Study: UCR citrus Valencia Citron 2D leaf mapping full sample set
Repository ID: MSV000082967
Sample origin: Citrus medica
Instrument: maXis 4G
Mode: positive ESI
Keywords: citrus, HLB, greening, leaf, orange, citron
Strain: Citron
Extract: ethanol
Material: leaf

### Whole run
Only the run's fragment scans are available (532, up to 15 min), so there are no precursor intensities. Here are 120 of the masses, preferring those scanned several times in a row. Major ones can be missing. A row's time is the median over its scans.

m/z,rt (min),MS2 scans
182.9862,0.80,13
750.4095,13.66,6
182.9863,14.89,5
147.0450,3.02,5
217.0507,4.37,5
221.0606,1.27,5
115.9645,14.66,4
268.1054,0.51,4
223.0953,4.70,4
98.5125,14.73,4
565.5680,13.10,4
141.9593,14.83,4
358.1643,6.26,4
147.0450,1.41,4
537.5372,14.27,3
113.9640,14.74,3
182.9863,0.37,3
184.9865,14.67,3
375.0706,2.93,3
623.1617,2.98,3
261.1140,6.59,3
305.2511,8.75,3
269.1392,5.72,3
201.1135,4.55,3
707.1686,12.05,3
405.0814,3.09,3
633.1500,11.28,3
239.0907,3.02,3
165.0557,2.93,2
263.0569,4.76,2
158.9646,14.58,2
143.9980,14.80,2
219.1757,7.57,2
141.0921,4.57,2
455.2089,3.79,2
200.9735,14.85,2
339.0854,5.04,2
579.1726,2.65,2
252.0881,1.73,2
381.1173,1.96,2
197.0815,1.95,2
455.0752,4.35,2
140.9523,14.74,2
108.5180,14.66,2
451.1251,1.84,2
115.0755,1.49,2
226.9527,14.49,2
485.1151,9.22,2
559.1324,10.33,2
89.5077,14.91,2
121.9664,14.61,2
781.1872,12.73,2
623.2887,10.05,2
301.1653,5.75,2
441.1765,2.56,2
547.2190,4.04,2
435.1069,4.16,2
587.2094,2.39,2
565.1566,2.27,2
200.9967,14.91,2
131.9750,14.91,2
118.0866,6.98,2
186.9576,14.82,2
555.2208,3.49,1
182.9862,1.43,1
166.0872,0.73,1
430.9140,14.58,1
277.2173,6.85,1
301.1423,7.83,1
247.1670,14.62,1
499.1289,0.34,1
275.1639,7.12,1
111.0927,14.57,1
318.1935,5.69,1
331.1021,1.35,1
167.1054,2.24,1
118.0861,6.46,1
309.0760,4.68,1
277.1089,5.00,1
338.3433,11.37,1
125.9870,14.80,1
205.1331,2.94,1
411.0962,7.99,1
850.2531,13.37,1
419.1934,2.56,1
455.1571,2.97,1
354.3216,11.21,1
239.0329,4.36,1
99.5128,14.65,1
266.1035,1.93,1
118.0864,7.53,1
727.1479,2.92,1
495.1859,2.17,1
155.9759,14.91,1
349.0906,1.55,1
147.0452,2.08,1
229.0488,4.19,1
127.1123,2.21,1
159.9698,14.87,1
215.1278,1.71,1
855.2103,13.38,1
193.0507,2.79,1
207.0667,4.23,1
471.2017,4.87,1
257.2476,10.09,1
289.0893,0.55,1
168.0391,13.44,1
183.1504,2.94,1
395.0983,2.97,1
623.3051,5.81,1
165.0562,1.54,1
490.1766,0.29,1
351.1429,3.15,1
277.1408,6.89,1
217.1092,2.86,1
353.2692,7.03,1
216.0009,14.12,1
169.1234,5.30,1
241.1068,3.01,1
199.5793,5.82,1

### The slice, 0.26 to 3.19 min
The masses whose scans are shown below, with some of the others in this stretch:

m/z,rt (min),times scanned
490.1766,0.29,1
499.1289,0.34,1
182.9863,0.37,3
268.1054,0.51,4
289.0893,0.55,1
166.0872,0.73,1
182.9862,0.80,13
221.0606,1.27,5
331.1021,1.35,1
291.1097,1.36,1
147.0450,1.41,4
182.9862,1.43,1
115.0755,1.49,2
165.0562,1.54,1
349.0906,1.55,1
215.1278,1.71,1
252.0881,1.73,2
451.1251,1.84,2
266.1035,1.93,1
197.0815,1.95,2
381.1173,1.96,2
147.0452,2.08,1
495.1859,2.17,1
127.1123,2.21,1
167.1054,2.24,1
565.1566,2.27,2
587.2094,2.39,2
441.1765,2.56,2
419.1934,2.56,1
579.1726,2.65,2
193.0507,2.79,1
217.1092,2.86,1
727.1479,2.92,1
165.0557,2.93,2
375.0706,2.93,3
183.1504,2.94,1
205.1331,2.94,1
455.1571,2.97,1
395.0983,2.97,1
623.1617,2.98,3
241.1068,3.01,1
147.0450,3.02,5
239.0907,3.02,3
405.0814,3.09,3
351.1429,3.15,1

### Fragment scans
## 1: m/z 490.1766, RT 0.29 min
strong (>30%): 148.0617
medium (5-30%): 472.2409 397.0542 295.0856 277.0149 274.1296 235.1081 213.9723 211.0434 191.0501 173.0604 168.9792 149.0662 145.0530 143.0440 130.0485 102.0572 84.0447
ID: No confident formula. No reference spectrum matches.

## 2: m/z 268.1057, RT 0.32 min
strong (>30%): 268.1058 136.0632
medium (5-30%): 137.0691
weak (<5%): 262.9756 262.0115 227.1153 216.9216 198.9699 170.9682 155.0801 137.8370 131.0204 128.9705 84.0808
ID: Neutral losses: C5H8O4 to 136.0632. No confident formula. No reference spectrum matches.

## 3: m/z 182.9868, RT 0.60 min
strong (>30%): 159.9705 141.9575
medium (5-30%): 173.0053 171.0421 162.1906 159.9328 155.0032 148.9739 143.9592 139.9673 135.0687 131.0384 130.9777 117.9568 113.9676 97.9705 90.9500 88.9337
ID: Tentative composition C9H4NaOS+. A better scan would help confirm this. Some main peaks are unassigned, so the spectrum may be mixed.

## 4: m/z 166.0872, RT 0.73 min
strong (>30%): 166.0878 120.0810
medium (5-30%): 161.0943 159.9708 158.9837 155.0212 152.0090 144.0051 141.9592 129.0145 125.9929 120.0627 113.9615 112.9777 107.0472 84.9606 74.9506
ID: Neutral losses: CH2O2 to 120.0810. Candidate ion formulas, none certain: C9H12NO2+ 0.13. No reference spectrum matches.

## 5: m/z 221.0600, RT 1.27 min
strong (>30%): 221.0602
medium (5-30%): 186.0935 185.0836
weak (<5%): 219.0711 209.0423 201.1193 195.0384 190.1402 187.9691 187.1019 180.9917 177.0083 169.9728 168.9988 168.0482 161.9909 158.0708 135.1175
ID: Neutral losses: HCl to 185.0836. Ion formula C10H10ClN4+; adduct and structure open. A better scan would help confirm this.

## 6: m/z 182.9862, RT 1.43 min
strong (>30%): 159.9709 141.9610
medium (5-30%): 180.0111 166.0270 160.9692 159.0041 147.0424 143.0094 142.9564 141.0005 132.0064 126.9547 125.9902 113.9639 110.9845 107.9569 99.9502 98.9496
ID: Tentative composition C9H4NaOS+. A better scan would help confirm this. Some main peaks are unassigned, so the spectrum may be mixed.

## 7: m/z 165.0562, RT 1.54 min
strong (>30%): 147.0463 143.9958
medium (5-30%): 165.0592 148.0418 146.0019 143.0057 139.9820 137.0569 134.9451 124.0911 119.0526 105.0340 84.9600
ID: Neutral losses: H2O to 147.0463, C2H4O2 to 105.0340. No confident formula. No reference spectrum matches.

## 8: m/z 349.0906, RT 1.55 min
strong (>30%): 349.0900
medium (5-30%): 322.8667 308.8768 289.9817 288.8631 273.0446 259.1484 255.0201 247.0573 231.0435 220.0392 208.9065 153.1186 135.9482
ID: Tentative composition C15H18NaO8+. A better scan would help confirm this.

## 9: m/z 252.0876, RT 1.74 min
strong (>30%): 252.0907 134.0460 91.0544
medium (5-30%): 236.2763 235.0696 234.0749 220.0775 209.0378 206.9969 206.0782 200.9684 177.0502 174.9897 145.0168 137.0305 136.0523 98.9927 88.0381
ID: C12H14NO5+; most likely C12H13NO5 as [M+H]+. No structure assigned.

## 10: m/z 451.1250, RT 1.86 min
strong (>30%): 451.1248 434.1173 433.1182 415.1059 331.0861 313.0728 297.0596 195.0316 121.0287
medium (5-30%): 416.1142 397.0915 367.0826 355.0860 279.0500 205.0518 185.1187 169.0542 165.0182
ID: Neutral losses: 3 H2O to 397.0915. Ion formula C21H23O11+; adduct and structure open. A better scan would help confirm this.

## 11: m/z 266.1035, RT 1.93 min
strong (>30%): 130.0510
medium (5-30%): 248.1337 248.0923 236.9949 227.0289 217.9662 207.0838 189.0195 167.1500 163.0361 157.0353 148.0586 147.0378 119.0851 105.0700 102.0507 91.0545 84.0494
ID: Neutral losses: H2O to 248.0923. C13H16NO5+; most likely C13H15NO5 as [M+H]+. No structure assigned.

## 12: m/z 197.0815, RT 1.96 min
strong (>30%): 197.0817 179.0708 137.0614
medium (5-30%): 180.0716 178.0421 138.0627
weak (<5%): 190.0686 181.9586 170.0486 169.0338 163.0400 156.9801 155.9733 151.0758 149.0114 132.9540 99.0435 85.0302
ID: Neutral losses: H2O to 179.0708. C10H13O4+; most likely C10H12O4 as [M+H]+. No structure assigned. A better scan would help confirm this. (p = 0.84).
Ranked candidates for C10H12O4 [M+H]+: 0.12 Xanthoxylin, COc1cc(O)c(C(C)=O)c(OC)c1; 0.05 4-acetyl-3,5-dihydroxy-6,6-dimethylcyclohexa-2,4-dien-1-one, CC(=O)C1=C(O)C(C)(C)C(=O)C=C1O; 0.04 2-acetyl-2,3,4,5-tetrahydrooxonine-6,9-dione, CC(=O)C1CCCC(=O)C=CC(=O)O1; 0.79 none of these

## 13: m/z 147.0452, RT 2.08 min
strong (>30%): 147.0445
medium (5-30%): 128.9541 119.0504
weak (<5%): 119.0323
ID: Neutral losses: CO to 119.0504. Tentative composition C9H7O2+. A better scan would help confirm this.

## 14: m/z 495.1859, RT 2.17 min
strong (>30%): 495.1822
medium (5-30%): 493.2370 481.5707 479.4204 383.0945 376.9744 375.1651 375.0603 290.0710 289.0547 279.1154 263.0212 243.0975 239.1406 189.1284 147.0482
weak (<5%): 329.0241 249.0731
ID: Tentative composition C22H32NaO11+. This ion alone may not settle the call.

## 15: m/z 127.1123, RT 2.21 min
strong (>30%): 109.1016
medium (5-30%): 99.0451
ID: Neutral losses: H2O to 109.1016. Ion formula C8H15O+; adduct and structure open. A better scan would help confirm this. (p = 0.96)

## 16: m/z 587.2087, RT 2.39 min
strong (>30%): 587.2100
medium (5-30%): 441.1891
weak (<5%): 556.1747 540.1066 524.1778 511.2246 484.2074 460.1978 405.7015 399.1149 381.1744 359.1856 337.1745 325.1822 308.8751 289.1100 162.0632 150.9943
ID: No confident formula. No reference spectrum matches.

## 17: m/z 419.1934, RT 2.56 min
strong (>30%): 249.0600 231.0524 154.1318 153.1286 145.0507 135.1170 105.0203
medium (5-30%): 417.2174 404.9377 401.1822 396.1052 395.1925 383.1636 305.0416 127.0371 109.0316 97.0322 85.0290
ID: Neutral losses: H2O to 401.1822. Tentative composition C19H31O10+. A better scan would help confirm this.

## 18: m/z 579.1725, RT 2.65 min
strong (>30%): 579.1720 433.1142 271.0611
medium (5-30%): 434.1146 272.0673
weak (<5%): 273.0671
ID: Neutral losses: C6H10O4 to 433.1142. [M+H]+ of C27H30O14; a weak lead is Isorhoifolin, CC1OC(OCC2OC(Oc3cc(O)c4c(=O)cc(-c5ccc(O)cc5)oc4c3)C(O)C(O)C2O)C(O)C(O)C1O or something close to it. (p = 0.68)

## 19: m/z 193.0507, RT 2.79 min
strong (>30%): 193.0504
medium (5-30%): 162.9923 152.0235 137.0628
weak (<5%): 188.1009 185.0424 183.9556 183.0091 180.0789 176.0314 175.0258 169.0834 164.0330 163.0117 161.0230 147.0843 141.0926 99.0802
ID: Neutral losses: CH4O to 161.0230. Ion formula C10H9O4+; adduct and structure open. A better scan would help confirm this.

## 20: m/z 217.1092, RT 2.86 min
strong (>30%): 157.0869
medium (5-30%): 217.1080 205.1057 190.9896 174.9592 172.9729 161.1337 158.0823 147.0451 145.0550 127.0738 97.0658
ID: Neutral losses: C2H4O2 to 157.0869. Candidate ion formulas, none certain: C11H13N4O+ 0.14. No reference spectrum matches.

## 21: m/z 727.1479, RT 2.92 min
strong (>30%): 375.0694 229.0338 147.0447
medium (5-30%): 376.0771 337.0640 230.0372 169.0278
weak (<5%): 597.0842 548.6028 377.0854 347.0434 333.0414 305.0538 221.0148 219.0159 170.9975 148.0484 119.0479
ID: Tentative composition C32H32NaO18+. (p = 0.84)

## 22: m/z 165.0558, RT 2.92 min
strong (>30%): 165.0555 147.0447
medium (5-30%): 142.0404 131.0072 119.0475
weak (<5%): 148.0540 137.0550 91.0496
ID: Neutral losses: H2O to 147.0447. Candidate ion formulas, none certain: C9H9O3+ 0.91. The first would be C9H8O3 as [M+H]+. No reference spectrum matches.

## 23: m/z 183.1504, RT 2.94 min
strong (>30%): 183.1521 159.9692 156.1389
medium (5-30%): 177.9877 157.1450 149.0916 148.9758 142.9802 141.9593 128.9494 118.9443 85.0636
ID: Neutral losses: HCN to 156.1389. No confident formula. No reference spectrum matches.

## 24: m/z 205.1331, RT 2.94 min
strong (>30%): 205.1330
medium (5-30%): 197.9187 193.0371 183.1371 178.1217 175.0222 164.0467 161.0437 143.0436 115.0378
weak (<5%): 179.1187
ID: Neutral losses: HCN to 178.1217. Tentative composition C12H17N2O+. A better scan would help confirm this.

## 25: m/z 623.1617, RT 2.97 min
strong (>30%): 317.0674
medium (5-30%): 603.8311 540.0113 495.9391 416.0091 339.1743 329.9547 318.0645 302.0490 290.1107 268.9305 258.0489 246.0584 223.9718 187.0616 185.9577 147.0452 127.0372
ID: C28H31O16+; most likely C28H30O16 as [M+H]+. No structure assigned. A better scan would help confirm this. (p = 0.76)

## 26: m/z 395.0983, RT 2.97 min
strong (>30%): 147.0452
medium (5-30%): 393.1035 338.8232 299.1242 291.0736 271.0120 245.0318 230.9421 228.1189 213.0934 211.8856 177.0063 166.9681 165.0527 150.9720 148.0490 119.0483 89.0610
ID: Tentative composition C18H19O10+. A better scan would help confirm this.

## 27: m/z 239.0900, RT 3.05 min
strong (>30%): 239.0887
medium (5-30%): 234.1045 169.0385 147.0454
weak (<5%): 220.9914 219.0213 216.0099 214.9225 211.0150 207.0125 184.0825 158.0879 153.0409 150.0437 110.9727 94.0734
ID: Tentative composition C12H15O5+. May be an in-source fragment.

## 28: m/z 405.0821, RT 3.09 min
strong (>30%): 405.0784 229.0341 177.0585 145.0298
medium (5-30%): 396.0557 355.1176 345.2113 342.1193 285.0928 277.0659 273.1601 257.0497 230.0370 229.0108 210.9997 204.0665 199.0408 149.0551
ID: Ion formula C17H18NaO10+; adduct and structure open. A better scan would help confirm this.

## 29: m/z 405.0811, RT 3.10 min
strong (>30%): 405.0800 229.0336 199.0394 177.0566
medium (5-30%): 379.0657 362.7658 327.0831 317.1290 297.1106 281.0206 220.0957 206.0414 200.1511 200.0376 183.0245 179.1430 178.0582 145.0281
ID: C17H18NaO10+; most likely C17H18O10 as [M+Na]+. No structure assigned. A better scan would help confirm this. (p = 0.91).
Ranked candidates for C17H18O10 [M+Na]+: 0.19 COC(=O)C(O)C1OC(=O)C(O)C1OC(=O)C=Cc1ccc(O)c(OC)c1; 0.08 COC(=O)C(CC(=O)O)C(OC(=O)C=Cc1ccc(O)c(OC)c1)C(=O)O (in silico); 0.03 COC(=O)C(OC(=O)C=Cc1ccc(O)c(OC)c1)C(CC(=O)O)C(=O)O (in silico); 0.70 none of these

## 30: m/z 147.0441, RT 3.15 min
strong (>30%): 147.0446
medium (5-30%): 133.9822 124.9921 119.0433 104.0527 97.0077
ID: Ion formula C9H7O2+; adduct and structure open. A better scan would help confirm this.

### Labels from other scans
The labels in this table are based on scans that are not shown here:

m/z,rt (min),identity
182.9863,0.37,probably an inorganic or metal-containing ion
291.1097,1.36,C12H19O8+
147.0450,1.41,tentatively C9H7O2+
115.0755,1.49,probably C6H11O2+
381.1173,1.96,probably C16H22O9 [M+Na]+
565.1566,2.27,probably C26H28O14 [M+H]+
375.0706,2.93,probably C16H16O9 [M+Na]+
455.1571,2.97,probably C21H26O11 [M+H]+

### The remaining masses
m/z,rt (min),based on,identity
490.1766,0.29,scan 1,unknown
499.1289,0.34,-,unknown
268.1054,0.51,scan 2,unknown
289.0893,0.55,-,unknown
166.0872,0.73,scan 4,unknown
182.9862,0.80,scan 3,tentatively C9H4NaOS+ (the spectrum may be mixed)
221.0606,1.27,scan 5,probably C10H10ClN4+
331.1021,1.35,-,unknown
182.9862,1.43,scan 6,tentatively C9H4NaOS+ (the spectrum may be mixed)
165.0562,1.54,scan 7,unknown
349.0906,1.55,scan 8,tentatively C15H18NaO8+
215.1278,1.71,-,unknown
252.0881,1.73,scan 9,probably C12H13NO5 [M+H]+
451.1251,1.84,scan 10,probably C21H23O11+
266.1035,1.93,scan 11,probably C13H15NO5 [M+H]+
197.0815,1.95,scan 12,probably C10H12O4 [M+H]+
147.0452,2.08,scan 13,tentatively C9H7O2+
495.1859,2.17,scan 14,tentatively C22H32NaO11+
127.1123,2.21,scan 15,probably C8H15O+
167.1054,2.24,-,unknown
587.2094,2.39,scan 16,unknown
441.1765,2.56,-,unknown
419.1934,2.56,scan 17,tentatively C19H31O10+
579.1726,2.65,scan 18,"tentatively Isorhoifolin or an isomer, C27H30O14 [M+H]+"
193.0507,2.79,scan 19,probably C10H9O4+
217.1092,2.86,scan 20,unknown
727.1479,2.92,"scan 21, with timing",probably [2M+Na]+ of the molecule that gives 375.0706 (C16H16O9)
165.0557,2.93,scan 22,unknown
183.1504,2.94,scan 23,unknown
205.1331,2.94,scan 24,tentatively C12H17N2O+
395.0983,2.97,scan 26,tentatively C18H19O10+
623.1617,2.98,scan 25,probably C28H30O16 [M+H]+
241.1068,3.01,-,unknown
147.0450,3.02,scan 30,probably C9H7O2+
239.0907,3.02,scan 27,tentatively C12H15O5+
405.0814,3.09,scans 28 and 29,probably C17H18O10 [M+Na]+
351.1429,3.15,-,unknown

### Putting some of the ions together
- At 2.93 min, 2 masses probably come from one molecule, C16H16O9: 375.0706 [M+Na]+ and 727.1479 [2M+Na]+.